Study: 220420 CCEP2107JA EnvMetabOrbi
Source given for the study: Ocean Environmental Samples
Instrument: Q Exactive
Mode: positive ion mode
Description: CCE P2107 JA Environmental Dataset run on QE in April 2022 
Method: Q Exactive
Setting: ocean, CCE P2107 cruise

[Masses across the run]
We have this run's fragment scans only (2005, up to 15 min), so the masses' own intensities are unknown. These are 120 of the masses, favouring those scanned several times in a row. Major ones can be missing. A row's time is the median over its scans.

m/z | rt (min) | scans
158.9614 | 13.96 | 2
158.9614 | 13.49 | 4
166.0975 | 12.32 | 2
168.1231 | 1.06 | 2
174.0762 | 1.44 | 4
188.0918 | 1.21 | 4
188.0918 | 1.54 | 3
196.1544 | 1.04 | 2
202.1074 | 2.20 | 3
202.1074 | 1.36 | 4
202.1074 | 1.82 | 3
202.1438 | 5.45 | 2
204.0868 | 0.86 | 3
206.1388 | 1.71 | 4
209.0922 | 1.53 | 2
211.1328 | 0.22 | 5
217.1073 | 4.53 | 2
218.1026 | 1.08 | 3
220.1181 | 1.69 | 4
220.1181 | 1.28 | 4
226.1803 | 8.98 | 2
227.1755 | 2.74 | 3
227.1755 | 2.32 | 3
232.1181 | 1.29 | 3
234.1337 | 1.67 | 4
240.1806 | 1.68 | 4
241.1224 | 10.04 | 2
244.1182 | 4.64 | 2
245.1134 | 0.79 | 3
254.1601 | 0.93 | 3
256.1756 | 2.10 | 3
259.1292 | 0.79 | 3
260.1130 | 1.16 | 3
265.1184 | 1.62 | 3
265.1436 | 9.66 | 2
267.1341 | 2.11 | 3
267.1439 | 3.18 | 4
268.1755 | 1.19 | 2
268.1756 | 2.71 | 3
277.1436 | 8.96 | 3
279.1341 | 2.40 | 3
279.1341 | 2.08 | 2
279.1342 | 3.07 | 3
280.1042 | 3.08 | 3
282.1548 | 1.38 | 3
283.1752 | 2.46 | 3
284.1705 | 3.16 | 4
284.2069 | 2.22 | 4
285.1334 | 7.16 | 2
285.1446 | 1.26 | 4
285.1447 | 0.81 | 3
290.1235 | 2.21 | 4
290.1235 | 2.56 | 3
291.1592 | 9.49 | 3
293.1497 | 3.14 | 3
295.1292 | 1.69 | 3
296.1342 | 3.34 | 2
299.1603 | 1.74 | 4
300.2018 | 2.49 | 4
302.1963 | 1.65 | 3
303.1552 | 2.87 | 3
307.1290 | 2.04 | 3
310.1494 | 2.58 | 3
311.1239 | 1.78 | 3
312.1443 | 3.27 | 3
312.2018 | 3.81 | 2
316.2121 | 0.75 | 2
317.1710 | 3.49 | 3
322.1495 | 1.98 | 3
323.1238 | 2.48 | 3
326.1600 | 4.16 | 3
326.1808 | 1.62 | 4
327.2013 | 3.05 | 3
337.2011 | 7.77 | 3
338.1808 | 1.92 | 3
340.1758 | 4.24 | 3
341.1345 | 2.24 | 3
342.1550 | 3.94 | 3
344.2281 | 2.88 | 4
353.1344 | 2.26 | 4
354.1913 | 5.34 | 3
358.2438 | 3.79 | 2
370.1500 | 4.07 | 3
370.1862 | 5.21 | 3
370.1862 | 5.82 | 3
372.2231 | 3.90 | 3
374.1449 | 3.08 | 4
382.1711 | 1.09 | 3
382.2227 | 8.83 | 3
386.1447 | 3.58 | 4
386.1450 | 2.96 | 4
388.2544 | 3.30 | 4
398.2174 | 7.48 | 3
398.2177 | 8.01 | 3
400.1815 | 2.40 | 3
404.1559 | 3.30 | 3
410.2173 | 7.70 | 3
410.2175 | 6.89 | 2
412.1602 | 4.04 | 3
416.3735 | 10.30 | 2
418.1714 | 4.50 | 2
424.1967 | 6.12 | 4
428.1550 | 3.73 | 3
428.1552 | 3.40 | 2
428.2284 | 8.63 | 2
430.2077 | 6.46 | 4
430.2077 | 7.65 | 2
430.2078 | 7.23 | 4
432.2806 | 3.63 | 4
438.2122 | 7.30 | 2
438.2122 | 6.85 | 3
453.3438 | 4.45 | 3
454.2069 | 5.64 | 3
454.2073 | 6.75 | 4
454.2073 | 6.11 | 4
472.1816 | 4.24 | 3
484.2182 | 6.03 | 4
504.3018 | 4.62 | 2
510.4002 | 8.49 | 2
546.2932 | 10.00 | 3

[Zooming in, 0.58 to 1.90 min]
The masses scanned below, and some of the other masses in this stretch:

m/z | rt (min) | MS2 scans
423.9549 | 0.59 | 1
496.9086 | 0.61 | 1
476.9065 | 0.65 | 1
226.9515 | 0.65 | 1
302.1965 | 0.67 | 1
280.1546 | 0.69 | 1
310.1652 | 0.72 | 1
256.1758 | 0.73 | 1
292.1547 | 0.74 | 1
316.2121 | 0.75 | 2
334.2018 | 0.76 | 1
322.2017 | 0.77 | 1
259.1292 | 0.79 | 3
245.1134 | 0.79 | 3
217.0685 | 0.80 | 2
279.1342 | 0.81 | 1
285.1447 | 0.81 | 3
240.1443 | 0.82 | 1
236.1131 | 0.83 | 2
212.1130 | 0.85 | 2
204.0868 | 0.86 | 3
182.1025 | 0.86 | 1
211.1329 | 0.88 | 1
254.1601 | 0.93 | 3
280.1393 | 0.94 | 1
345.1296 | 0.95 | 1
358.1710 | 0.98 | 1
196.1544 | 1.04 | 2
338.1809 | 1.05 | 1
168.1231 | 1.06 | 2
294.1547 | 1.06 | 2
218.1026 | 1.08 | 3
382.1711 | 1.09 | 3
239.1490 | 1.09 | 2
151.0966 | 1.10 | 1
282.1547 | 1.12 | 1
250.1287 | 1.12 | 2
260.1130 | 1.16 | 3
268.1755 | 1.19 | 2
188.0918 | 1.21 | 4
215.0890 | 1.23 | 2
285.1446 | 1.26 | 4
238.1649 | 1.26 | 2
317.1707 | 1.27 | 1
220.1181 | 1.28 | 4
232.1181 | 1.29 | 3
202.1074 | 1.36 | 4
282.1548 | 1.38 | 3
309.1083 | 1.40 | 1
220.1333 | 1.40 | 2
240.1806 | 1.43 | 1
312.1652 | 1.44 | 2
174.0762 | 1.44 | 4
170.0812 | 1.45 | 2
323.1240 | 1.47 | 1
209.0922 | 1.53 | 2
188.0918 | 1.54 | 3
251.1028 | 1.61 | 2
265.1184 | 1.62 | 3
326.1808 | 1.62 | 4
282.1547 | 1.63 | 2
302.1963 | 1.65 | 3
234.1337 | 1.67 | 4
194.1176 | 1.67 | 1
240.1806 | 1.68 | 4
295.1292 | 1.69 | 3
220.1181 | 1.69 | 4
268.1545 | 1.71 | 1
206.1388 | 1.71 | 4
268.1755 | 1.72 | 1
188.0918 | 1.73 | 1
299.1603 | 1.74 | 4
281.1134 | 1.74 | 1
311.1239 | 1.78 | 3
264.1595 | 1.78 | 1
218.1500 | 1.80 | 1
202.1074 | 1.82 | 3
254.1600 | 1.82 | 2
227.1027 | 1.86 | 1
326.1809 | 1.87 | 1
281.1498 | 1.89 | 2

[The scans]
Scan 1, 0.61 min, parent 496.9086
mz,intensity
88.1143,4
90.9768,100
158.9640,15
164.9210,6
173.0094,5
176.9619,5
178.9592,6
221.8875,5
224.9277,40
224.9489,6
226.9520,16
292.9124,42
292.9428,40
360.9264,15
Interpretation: Reads as inorganic or metal-containing ion.

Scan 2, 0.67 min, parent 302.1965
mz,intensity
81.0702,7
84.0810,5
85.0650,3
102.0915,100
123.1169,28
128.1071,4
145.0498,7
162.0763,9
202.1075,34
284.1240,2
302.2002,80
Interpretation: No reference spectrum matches. Ranked ion formulas (unconfirmed): C15H28NO5+, score 0.88. The first would be C15H27NO5 as [M+H]+. If C15H28NO5+: peaks explained: 202.1075 C9H16NO4+, 162.0763 C6H12NO4+, 145.0498 C6H9O4+, 123.1169 C9H15+, 102.0915 C5H12NO+, 84.0810 C5H10N+, 81.0702 C6H9+.

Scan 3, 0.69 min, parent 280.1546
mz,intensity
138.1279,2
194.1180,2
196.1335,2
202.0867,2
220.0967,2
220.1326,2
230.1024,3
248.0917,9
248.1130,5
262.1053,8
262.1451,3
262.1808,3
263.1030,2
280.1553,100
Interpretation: Ion formula probably C15H22NO4+.

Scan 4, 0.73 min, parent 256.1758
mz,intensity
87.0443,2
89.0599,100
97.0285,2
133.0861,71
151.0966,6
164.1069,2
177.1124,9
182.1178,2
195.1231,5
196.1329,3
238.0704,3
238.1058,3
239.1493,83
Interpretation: [M+NH4]+ of C10H22O6; probably pentaethylene glycol, OCCOCCOCCOCCOCCO or a near isomer.
Peak assignments:
  m/z 89.0599 C4H9O2+
  m/z 133.0861 C6H13O3+
  m/z 151.0966 C6H15O4+
  m/z 177.1124 C8H17O4+
  m/z 195.1231 C8H19O5+ (loss of C2H7NO)
  m/z 239.1493 C10H23O6+ (loss of NH3)
Structure candidates for C10H22O6 [M+NH4]+, most likely first:
  pentaethylene glycol, OCCOCCOCCOCCOCCO: 0.46
  something else: 0.54

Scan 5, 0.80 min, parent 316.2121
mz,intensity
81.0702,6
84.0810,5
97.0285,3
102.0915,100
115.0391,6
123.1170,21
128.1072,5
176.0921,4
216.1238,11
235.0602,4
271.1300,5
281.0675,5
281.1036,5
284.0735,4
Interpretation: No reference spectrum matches. Ranked ion formulas (unconfirmed): C16H30NO5+, score 0.59. The first would be C16H29NO5 as [M+H]+. If C16H30NO5+: peaks explained: 216.1238 C10H18NO4+, 128.1072 C7H14NO+, 123.1170 C9H15+, 115.0391 C5H7O3+, 102.0915 C5H12NO+, 84.0810 C5H10N+, 81.0702 C6H9+.

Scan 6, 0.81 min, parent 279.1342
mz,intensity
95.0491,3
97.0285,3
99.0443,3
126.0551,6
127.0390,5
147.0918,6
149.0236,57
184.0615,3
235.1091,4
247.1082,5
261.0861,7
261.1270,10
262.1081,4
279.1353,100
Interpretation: Ion formula probably C14H19N2O4+. The call may need more than this one scan.
Peak assignments:
  m/z 95.0491 C6H7O+
  m/z 97.0285 C5H5O2+
  m/z 99.0443 C5H7O2+
  m/z 126.0551 C6H8NO2+
  m/z 127.0390 C6H7O3+
  m/z 147.0918 C9H11N2+
  m/z 149.0236 C8H5O3+
  m/z 184.0615 C8H10NO4+ (loss of C6H9N)
  m/z 247.1082 C13H15N2O3+ (loss of CH4O)
  m/z 262.1081 C14H16NO4+ (loss of NH3)
  m/z 279.1353 precursor

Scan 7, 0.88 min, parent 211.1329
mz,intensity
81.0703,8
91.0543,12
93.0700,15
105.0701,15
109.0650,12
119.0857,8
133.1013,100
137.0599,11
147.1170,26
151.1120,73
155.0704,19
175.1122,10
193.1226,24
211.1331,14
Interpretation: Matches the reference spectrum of Jasmonic acid. Formula C12H18O3, ion [M+H]+, structure CCC=CCC1C(=O)CCC1CC(=O)O.
Peak assignments:
  m/z 81.0703 C6H9+
  m/z 91.0543 C7H7+
  m/z 93.0700 C7H9+
  m/z 105.0701 C8H9+
  m/z 109.0650 C7H9O+
  m/z 119.0857 C9H11+ (loss of C3H8O3)
  m/z 133.1013 C10H13+ (loss of C2H6O3)
  m/z 137.0599 C8H9O2+ (loss of C4H10O)
  m/z 147.1170 C11H15+ (loss of CH2O2 + H2O)
  m/z 151.1120 C10H15O+ (*C1CCC(=O)C1CC=CCC)
  m/z 155.0704 C8H11O3+ (*CC1C(=O)CCC1CC(=O)O)
  m/z 175.1122 C12H15O+ (loss of 2 H2O)
  m/z 193.1226 C12H17O2+ (loss of H2O)
  m/z 211.1331 precursor

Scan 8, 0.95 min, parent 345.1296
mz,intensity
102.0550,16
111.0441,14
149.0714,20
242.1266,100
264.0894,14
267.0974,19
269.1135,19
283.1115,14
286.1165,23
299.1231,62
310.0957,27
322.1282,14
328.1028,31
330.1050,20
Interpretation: Ion formula probably C14H21N2O8+.
Peak assignments:
  m/z 102.0550 C4H8NO2+
  m/z 111.0441 C6H7O2+
  m/z 149.0714 C8H9N2O+
  m/z 242.1266 C11H18N2O4+•
  m/z 267.0974 C12H15N2O5+ (loss of C2H6O3)
  m/z 269.1135 C12H17N2O5+ (loss of C2H4O3)
  m/z 286.1165 C12H18N2O6+•
  m/z 328.1028 C14H18NO8+ (loss of NH3)

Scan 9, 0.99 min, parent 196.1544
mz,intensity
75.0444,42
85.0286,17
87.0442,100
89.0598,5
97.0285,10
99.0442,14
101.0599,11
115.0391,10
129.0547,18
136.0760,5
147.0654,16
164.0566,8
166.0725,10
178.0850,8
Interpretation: Ion C8H22NO4+, likely [M+NH4]+ of C8H18O4; structure open.
Peak assignments:
  m/z 75.0444 C3H7O2+
  m/z 85.0286 C4H5O2+
  m/z 87.0442 C4H7O2+
  m/z 89.0598 C4H9O2+
  m/z 99.0442 C5H7O2+
  m/z 101.0599 C5H9O2+

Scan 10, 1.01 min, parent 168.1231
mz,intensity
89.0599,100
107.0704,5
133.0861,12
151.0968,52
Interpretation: Likely Triethylene glycol, OCCOCCOCCO (C6H14O4, [M+NH4]+). Likely class: Organooxygen compounds.
Peak assignments:
  m/z 89.0599 C4H9O2+ (*CCOCCO)
  m/z 107.0704 C4H11O3+ (*OCCOCCO)
  m/z 133.0861 C6H13O3+ (loss of H2O + NH3)
  m/z 151.0968 C6H15O4+ (loss of NH3)
Structure candidates for C6H14O4 [M+NH4]+, most likely first:
  Triethylene glycol, OCCOCCOCCO: 0.81
  something else: 0.19

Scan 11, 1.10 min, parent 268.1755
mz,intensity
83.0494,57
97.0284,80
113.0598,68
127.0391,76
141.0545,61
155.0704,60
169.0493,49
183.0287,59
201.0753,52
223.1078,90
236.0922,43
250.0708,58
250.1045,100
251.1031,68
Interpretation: Ion formula probably C11H26NO6+. The call may need more than this one scan.

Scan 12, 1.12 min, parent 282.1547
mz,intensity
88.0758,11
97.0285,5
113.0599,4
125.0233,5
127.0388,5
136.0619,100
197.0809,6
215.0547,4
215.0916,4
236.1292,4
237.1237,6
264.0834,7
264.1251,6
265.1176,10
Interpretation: Composition C11H24NO7+; not identified further. Another ion of the same compound would help confirm this.

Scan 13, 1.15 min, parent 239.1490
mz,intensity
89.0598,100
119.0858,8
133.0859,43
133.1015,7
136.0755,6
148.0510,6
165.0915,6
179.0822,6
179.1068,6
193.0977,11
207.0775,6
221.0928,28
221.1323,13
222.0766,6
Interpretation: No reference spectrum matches. Ranked ion formulas (unconfirmed): C10H23O6+, score 0.58. The first would be C10H22O6 as [M+H]+. If C10H23O6+: fragments: 133.0859 C6H13O3+, 119.0858 C9H11+, 89.0598 C4H9O2+.

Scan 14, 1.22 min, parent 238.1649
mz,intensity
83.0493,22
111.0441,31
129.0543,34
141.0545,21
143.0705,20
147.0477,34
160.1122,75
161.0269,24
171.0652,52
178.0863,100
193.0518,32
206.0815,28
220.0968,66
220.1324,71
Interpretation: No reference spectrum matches. No confident formula.

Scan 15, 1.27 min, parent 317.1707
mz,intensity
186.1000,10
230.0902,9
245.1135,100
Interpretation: Ion C14H25N2O6+, likely [M+H]+ of C14H24N2O6; structure open.
Peak assignments:
  m/z 245.1135 C10H17N2O5+ (loss of C4H8O)

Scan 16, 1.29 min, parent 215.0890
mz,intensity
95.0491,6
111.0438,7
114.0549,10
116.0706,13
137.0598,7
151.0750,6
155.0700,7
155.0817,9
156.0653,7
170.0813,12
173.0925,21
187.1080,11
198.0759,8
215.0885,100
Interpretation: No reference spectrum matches. No confident formula. Low-mass fragments fit 173.0925 C7H13N2O3+, 170.0813 C8H12NO3+, 156.0653 C7H10NO3+, 155.0817 C7H11N2O2+.

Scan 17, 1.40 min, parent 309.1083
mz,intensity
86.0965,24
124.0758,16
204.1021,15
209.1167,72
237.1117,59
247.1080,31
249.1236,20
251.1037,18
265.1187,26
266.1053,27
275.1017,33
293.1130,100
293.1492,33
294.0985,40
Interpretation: Ion C14H17N2O6+, likely [M+H]+ of C14H16N2O6; structure open. A better scan would help confirm this.
Peak assignments:
  m/z 86.0965 C5H12N+
  m/z 124.0758 C7H10NO+
  m/z 204.1021 C12H14NO2+
  m/z 209.1167 C12H17O3+ (loss of C2N2O3)
  m/z 237.1117 C13H17O4+ (loss of CN2O2)
  m/z 247.1080 C13H15N2O3+ (loss of CH2O3)
  m/z 251.1037 C12H15N2O4+ (loss of C2H2O2)
  m/z 265.1187 C13H17N2O4+ (loss of CO2)

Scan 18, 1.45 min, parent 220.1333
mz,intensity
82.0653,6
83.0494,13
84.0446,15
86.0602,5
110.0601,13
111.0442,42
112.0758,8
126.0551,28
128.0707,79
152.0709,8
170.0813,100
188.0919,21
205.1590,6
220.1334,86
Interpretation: Ion C13H18NO2+, likely [M+H]+ of C13H17NO2; structure open.
Peak assignments:
  m/z 82.0653 C5H8N+
  m/z 83.0494 C5H7O+
  m/z 84.0446 C4H6NO+
  m/z 86.0602 C4H8NO+
  m/z 110.0601 C6H8NO+
  m/z 111.0442 C6H7O2+
  m/z 112.0758 C6H10NO+
  m/z 126.0551 C6H8NO2+ (loss of C7H10)
  m/z 128.0707 C6H10NO2+ (loss of C7H8)
  m/z 152.0709 C8H10NO2+ (loss of C5H8)
  m/z 220.1334 precursor

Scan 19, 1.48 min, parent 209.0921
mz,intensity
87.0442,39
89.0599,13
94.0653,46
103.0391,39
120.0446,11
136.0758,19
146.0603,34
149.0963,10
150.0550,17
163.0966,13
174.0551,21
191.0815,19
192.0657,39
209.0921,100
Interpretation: [M+H]+ of C10H12N2O3; probably Kynurenine, Nc1ccccc1C(=O)CC(N)C(=O)O or a near isomer.
Peak assignments:
  m/z 87.0442 C4H7O2+
  m/z 89.0599 C4H9O2+
  m/z 94.0653 C6H8N+
  m/z 103.0391 C4H7O3+
  m/z 120.0446 C7H6NO+ (loss of C3H7NO2)
  m/z 136.0758 C8H10NO+ (loss of C2H3NO2)
  m/z 146.0603 C9H8NO+ (loss of CH5NO2)
  m/z 150.0550 C8H8NO2+ (loss of C2H5NO)
  m/z 174.0551 C10H8NO2+ (loss of H2O + NH3)
  m/z 191.0815 C10H11N2O2+ (loss of H2O)
  m/z 192.0657 C10H10NO3+ (loss of NH3)
  m/z 209.0921 precursor
Structure candidates for C10H12N2O3 [M+H]+, most likely first:
  Kynurenine, Nc1ccccc1C(=O)CC(N)C(=O)O: 0.49
  something else: 0.51

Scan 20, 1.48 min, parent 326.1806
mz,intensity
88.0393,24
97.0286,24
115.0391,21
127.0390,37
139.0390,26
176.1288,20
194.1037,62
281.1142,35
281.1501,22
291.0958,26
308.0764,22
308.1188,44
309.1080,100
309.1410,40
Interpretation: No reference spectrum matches. No confident formula. Low-mass fragments fit 115.0391 C5H7O3+, 97.0286 C5H5O2+, 88.0393 C3H6NO2+.

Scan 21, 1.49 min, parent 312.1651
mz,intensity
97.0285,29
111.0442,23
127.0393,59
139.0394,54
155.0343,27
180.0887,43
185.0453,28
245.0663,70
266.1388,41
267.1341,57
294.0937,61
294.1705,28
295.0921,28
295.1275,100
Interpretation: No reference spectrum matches. No confident formula. Low-mass fragments fit 139.0394 C7H7O3+, 111.0442 C6H7O2+, 97.0285 C5H5O2+.

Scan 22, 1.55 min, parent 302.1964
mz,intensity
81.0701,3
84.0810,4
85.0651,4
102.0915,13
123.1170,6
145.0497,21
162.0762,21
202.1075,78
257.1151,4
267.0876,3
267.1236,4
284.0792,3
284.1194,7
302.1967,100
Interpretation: Likely CC1(C)CC(O)CC(C)(C)N1CCOC(=O)CCC(=O)O (C15H27NO5, [M+H]+).
Peak assignments:
  m/z 81.0701 C6H9+
  m/z 84.0810 C5H10N+ tetrahydropyridinium (piperidine type)
  m/z 85.0651 C5H9O+
  m/z 102.0915 C5H12NO+
  m/z 123.1170 C9H15+
  m/z 145.0497 C6H9O4+ (*CCOC(=O)CCC(=O)O)
  m/z 162.0762 C6H12NO4+
  m/z 202.1075 C9H16NO4+
  m/z 302.1967 precursor
Structure candidates for C15H27NO5 [M+H]+, most likely first:
  CC1(C)CC(O)CC(C)(C)N1CCOC(=O)CCC(=O)O: 0.70
  something else: 0.30

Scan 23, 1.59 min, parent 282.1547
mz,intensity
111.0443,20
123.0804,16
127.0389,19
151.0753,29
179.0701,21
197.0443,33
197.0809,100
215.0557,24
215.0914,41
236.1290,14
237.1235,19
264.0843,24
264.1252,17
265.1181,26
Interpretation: Ion formula probably C11H24NO7+.
Peak assignments:
  m/z 111.0443 C6H7O2+
  m/z 123.0804 C8H11O+
  m/z 127.0389 C6H7O3+
  m/z 151.0753 C9H11O2+
  m/z 179.0701 C10H11O3+
  m/z 197.0809 C10H13O4+
  m/z 215.0914 C10H15O5+

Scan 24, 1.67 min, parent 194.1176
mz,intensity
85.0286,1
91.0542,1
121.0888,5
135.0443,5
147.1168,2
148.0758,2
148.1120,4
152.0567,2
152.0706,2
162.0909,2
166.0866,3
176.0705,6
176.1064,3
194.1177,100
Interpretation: Ion C11H16NO2+, likely [M+H]+ of C11H15NO2; structure open.
Peak assignments:
  m/z 85.0286 C4H5O2+
  m/z 91.0542 C7H7+
  m/z 121.0888 C8H11N+•
  m/z 135.0443 C8H7O2+ (loss of C3H9N)
  m/z 148.0758 C9H10NO+ (loss of C2H6O)
  m/z 148.1120 C10H14N+ (loss of CH2O2)
  m/z 152.0706 C8H10NO2+ (loss of C3H6)
  m/z 162.0909 C10H12NO+ (loss of CH4O)
  m/z 166.0866 C9H12NO2+ (loss of C2H4)
  m/z 176.1064 C11H14NO+ (loss of H2O)
  m/z 194.1177 precursor

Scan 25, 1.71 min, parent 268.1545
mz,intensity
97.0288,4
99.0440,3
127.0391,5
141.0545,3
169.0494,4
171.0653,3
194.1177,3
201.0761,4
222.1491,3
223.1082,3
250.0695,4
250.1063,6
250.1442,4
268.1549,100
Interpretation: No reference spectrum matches. No confident formula. Precursor loses H2O to 250.1442, CH2O2 to 222.1491. Low-mass fragments fit 171.0653 C8H11O4+, 141.0545 C7H9O3+, 127.0391 C6H7O3+, 99.0440 C5H7O2+, 97.0288 C5H5O2+.

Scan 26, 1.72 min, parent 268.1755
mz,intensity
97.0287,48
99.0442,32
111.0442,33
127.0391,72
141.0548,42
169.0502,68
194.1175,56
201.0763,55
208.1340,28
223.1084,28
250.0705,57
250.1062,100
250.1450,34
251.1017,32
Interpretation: Ion formula probably C11H26NO6+. The call may need more than this one scan.

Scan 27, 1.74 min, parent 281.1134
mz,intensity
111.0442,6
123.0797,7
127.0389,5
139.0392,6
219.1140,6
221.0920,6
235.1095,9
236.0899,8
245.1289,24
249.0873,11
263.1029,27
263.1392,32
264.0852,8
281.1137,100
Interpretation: Ion formula probably C13H17N2O5+. The call may need more than this one scan.
Peak assignments:
  m/z 111.0442 C6H7O2+
  m/z 123.0797 C8H11O+
  m/z 127.0389 C6H7O3+
  m/z 139.0392 C7H7O3+
  m/z 219.1140 C12H15N2O2+ (loss of CH2O3)
  m/z 221.0920 C11H13N2O3+ (loss of C2H4O2)
  m/z 249.0873 C12H13N2O4+ (loss of CH4O)
  m/z 263.1029 C13H15N2O4+ (loss of H2O)
  m/z 281.1137 precursor

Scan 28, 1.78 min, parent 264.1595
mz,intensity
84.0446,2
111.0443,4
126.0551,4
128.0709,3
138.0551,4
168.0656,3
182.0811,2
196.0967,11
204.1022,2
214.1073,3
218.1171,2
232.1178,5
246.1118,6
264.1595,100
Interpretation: Ion formula probably C15H22NO3+.
Peak assignments:
  m/z 84.0446 C4H6NO+
  m/z 111.0443 C6H7O2+
  m/z 126.0551 C6H8NO2+
  m/z 128.0709 C6H10NO2+
  m/z 138.0551 C7H8NO2+
  m/z 168.0656 C8H10NO3+ (loss of C7H12)
  m/z 182.0811 C9H12NO3+ (loss of C6H10)
  m/z 196.0967 C10H14NO3+ (loss of C5H8)
  m/z 204.1022 C12H14NO2+ (loss of C3H8O)
  m/z 218.1171 C13H16NO2+ (loss of C2H6O)
  m/z 264.1595 precursor

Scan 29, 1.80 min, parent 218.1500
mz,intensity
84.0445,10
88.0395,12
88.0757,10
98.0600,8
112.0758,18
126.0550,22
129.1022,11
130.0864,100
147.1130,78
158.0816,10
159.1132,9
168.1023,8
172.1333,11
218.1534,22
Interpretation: Ion formula probably C9H20N3O3+.
Peak assignments:
  m/z 84.0445 C4H6NO+
  m/z 88.0395 C3H6NO2+
  m/z 88.0757 C4H10NO+
  m/z 98.0600 C5H8NO+
  m/z 112.0758 C6H10NO+
  m/z 126.0550 C6H8NO2+
  m/z 129.1022 C6H13N2O+ (loss of C3H7NO2)
  m/z 130.0864 C6H12NO2+ (loss of C3H8N2O)
  m/z 147.1130 C6H15N2O2+ (loss of C3H5NO)
  m/z 158.0816 C7H12NO3+ (loss of C2H8N2)
  m/z 159.1132 C7H15N2O2+ (loss of C2H5NO)

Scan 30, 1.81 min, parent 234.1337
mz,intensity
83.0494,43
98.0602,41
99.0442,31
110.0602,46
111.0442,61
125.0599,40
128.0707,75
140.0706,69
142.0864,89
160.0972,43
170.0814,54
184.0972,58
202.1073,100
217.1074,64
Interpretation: [M+H]+ of C10H19NO5; a weak lead is N-(4-hydroxy-2,5-dimethoxy-6-methyloxan-3-yl)acetamide, COC1OC(C)C(OC)C(O)C1NC(C)=O or something close to it. Likely class: Organooxygen compounds.
Peak assignments:
  m/z 83.0494 C5H7O+
  m/z 98.0602 C5H8NO+
  m/z 99.0442 C5H7O2+
  m/z 110.0602 C6H8NO+
  m/z 111.0442 C6H7O2+
  m/z 125.0599 C7H9O2+
  m/z 128.0707 C6H10NO2+
  m/z 140.0706 C7H10NO2+
  m/z 142.0864 C7H12NO2+ (loss of C3H8O3)
  m/z 160.0972 C7H14NO3+ (loss of C3H6O2)
  m/z 170.0814 C8H12NO3+
  m/z 184.0972 C9H14NO3+
  m/z 202.1073 C9H16NO4+ (loss of CH4O)
  m/z 217.1074 C10H17O5+ (loss of NH3)

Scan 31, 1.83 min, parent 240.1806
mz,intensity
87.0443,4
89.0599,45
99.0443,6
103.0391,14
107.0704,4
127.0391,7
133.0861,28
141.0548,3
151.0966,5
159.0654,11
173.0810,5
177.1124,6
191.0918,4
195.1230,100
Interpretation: Ion C10H26NO5+, likely [M+NH4]+ of C10H22O5; structure open.
Peak assignments:
  m/z 87.0443 C4H7O2+
  m/z 89.0599 C4H9O2+
  m/z 99.0443 C5H7O2+
  m/z 103.0391 C4H7O3+
  m/z 151.0966 C6H15O4+ (loss of C4H11NO)
  m/z 177.1124 C8H17O4+
  m/z 195.1230 C8H19O5+ (loss of C2H7N)
Structure candidates for C10H22O5 [M+NH4]+, most likely first:
  3,6,9,12-Tetraoxatetradecan-1-ol, CCOCCOCCOCCOCCO: 0.43
  something else: 0.57

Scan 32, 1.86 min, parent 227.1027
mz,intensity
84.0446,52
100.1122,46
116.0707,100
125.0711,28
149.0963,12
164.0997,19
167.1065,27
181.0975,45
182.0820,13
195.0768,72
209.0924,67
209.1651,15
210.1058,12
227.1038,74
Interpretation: Ion C10H15N2O4+, likely [M+H]+ of C10H14N2O4; structure open.
Peak assignments:
  m/z 84.0446 C4H6NO+
  m/z 116.0707 C5H10NO2+
  m/z 125.0711 C6H9N2O+
  m/z 181.0975 C9H13N2O2+ (loss of CH2O2)
  m/z 182.0820 C9H12NO3+ (loss of CH3NO)
  m/z 195.0768 C9H11N2O3+ (loss of CH4O)
  m/z 209.0924 C10H13N2O3+ (loss of H2O)
  m/z 227.1038 precursor

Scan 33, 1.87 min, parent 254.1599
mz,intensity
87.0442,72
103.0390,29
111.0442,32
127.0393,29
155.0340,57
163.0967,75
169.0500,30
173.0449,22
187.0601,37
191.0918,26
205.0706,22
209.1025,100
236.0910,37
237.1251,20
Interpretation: Ion formula probably C10H24NO6+.
Peak assignments:
  m/z 87.0442 C4H7O2+
  m/z 103.0390 C4H7O3+
  m/z 111.0442 C6H7O2+
  m/z 127.0393 C6H7O3+
  m/z 163.0967 C7H15O4+ (loss of C3H9NO2)
  m/z 191.0918 C8H15O5+
  m/z 209.1025 C8H17O6+ (loss of C2H7N)

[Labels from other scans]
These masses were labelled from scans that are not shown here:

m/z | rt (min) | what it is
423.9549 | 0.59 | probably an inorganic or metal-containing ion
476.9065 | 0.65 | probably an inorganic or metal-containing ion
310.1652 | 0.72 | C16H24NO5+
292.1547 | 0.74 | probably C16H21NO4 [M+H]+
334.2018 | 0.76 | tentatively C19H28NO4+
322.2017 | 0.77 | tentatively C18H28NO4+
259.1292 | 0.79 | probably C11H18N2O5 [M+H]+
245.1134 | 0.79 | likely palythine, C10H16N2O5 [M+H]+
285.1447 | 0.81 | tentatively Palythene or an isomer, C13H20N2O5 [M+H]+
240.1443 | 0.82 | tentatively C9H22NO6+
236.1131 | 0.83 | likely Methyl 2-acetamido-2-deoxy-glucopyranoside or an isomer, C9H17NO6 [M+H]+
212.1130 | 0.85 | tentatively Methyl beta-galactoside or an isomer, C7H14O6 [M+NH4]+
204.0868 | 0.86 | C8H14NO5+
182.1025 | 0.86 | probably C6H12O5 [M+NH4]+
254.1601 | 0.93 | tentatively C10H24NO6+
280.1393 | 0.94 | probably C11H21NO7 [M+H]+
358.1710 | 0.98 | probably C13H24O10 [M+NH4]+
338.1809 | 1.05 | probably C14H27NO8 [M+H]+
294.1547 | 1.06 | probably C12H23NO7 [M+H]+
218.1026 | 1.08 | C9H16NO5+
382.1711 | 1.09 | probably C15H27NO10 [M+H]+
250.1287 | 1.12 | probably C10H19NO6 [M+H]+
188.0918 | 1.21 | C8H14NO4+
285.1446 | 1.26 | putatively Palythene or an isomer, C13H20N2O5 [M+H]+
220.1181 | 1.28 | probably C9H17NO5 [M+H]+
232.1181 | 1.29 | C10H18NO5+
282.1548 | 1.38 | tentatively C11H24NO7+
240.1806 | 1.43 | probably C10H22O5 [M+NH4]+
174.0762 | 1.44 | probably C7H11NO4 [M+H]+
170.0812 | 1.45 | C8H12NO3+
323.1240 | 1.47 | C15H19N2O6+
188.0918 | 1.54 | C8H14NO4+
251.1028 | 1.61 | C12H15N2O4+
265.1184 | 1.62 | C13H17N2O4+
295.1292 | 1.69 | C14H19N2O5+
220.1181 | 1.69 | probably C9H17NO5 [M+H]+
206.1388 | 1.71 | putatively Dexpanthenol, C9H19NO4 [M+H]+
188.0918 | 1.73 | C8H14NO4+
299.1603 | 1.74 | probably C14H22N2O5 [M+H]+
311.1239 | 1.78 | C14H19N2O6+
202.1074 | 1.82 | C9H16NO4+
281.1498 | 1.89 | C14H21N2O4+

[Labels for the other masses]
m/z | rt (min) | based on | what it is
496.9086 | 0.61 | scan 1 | probably an inorganic or metal-containing ion
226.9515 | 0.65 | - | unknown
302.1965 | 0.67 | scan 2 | unknown
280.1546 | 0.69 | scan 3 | tentatively C15H22NO4+
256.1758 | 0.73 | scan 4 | likely pentaethylene glycol or an isomer, C10H22O6 [M+NH4]+, usually a lab contaminant
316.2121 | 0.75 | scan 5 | unknown
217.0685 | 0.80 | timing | probably [M+Na]+ of the molecule that gives 212.1130 (tentatively Methyl beta-galactoside or an isomer)
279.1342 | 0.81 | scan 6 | tentatively C14H19N2O4+
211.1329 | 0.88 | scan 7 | putatively Jasmonic acid, C12H18O3 [M+H]+
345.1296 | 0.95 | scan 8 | tentatively C14H21N2O8+
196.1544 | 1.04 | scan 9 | probably C8H18O4 [M+NH4]+
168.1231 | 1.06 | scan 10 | likely Triethylene glycol, C6H14O4 [M+NH4]+, usually a lab contaminant
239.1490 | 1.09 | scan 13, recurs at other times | unknown (perhaps background, or a peak's tail)
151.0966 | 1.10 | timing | probably [M+H]+ of the molecule that gives 168.1231 (likely Triethylene glycol), usually a lab contaminant
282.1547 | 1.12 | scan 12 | probably C11H24NO7+
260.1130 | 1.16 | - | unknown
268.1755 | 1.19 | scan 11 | tentatively C11H26NO6+
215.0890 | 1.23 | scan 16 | unknown
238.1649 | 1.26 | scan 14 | unknown
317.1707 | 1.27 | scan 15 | probably C14H24N2O6 [M+H]+
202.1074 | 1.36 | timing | probably [M+H-H2O]+ of the molecule that gives 220.1181 (C9H17NO5)
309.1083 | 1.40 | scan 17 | probably C14H16N2O6 [M+H]+
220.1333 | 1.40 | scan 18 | probably C13H17NO2 [M+H]+
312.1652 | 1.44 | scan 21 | unknown
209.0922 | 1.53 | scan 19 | likely Kynurenine or an isomer, C10H12N2O3 [M+H]+
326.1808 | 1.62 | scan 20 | unknown
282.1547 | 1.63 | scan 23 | tentatively C11H24NO7+
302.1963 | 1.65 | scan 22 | likely CC1(C)CC(O)CC(C)(C)N1CCOC(=O)CCC(=O)O, C15H27NO5 [M+H]+, usually a lab contaminant
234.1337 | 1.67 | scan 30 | tentatively N-(4-hydroxy-2,5-dimethoxy-6-methyloxan-3-yl)acetamide or an isomer, C10H19NO5 [M+H]+
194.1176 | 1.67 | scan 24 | probably C11H15NO2 [M+H]+
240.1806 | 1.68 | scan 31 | probably C10H22O5 [M+NH4]+
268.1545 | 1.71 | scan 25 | unknown
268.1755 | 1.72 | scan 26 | tentatively C11H26NO6+
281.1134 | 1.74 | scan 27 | tentatively C13H17N2O5+
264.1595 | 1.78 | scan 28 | tentatively C15H22NO3+
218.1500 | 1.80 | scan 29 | tentatively C9H20N3O3+
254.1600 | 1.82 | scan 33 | tentatively C10H24NO6+
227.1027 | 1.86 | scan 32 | probably C10H14N2O4 [M+H]+
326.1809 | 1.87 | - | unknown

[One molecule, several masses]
- At 0.85 min, 2 masses probably come from one molecule, tentatively Methyl beta-galactoside or an isomer (C7H14O6): 212.1130 [M+NH4]+ and 217.0685 [M+Na]+.
- At 1.06 min, 2 masses probably come from one molecule, likely Triethylene glycol (C6H14O4), usually a lab contaminant: 168.1231 [M+NH4]+ and 151.0966 [M+H]+.
- At 1.28 min, 2 masses probably come from one molecule, C9H17NO5: 220.1181 [M+H]+ and 202.1074 [M+H-H2O]+.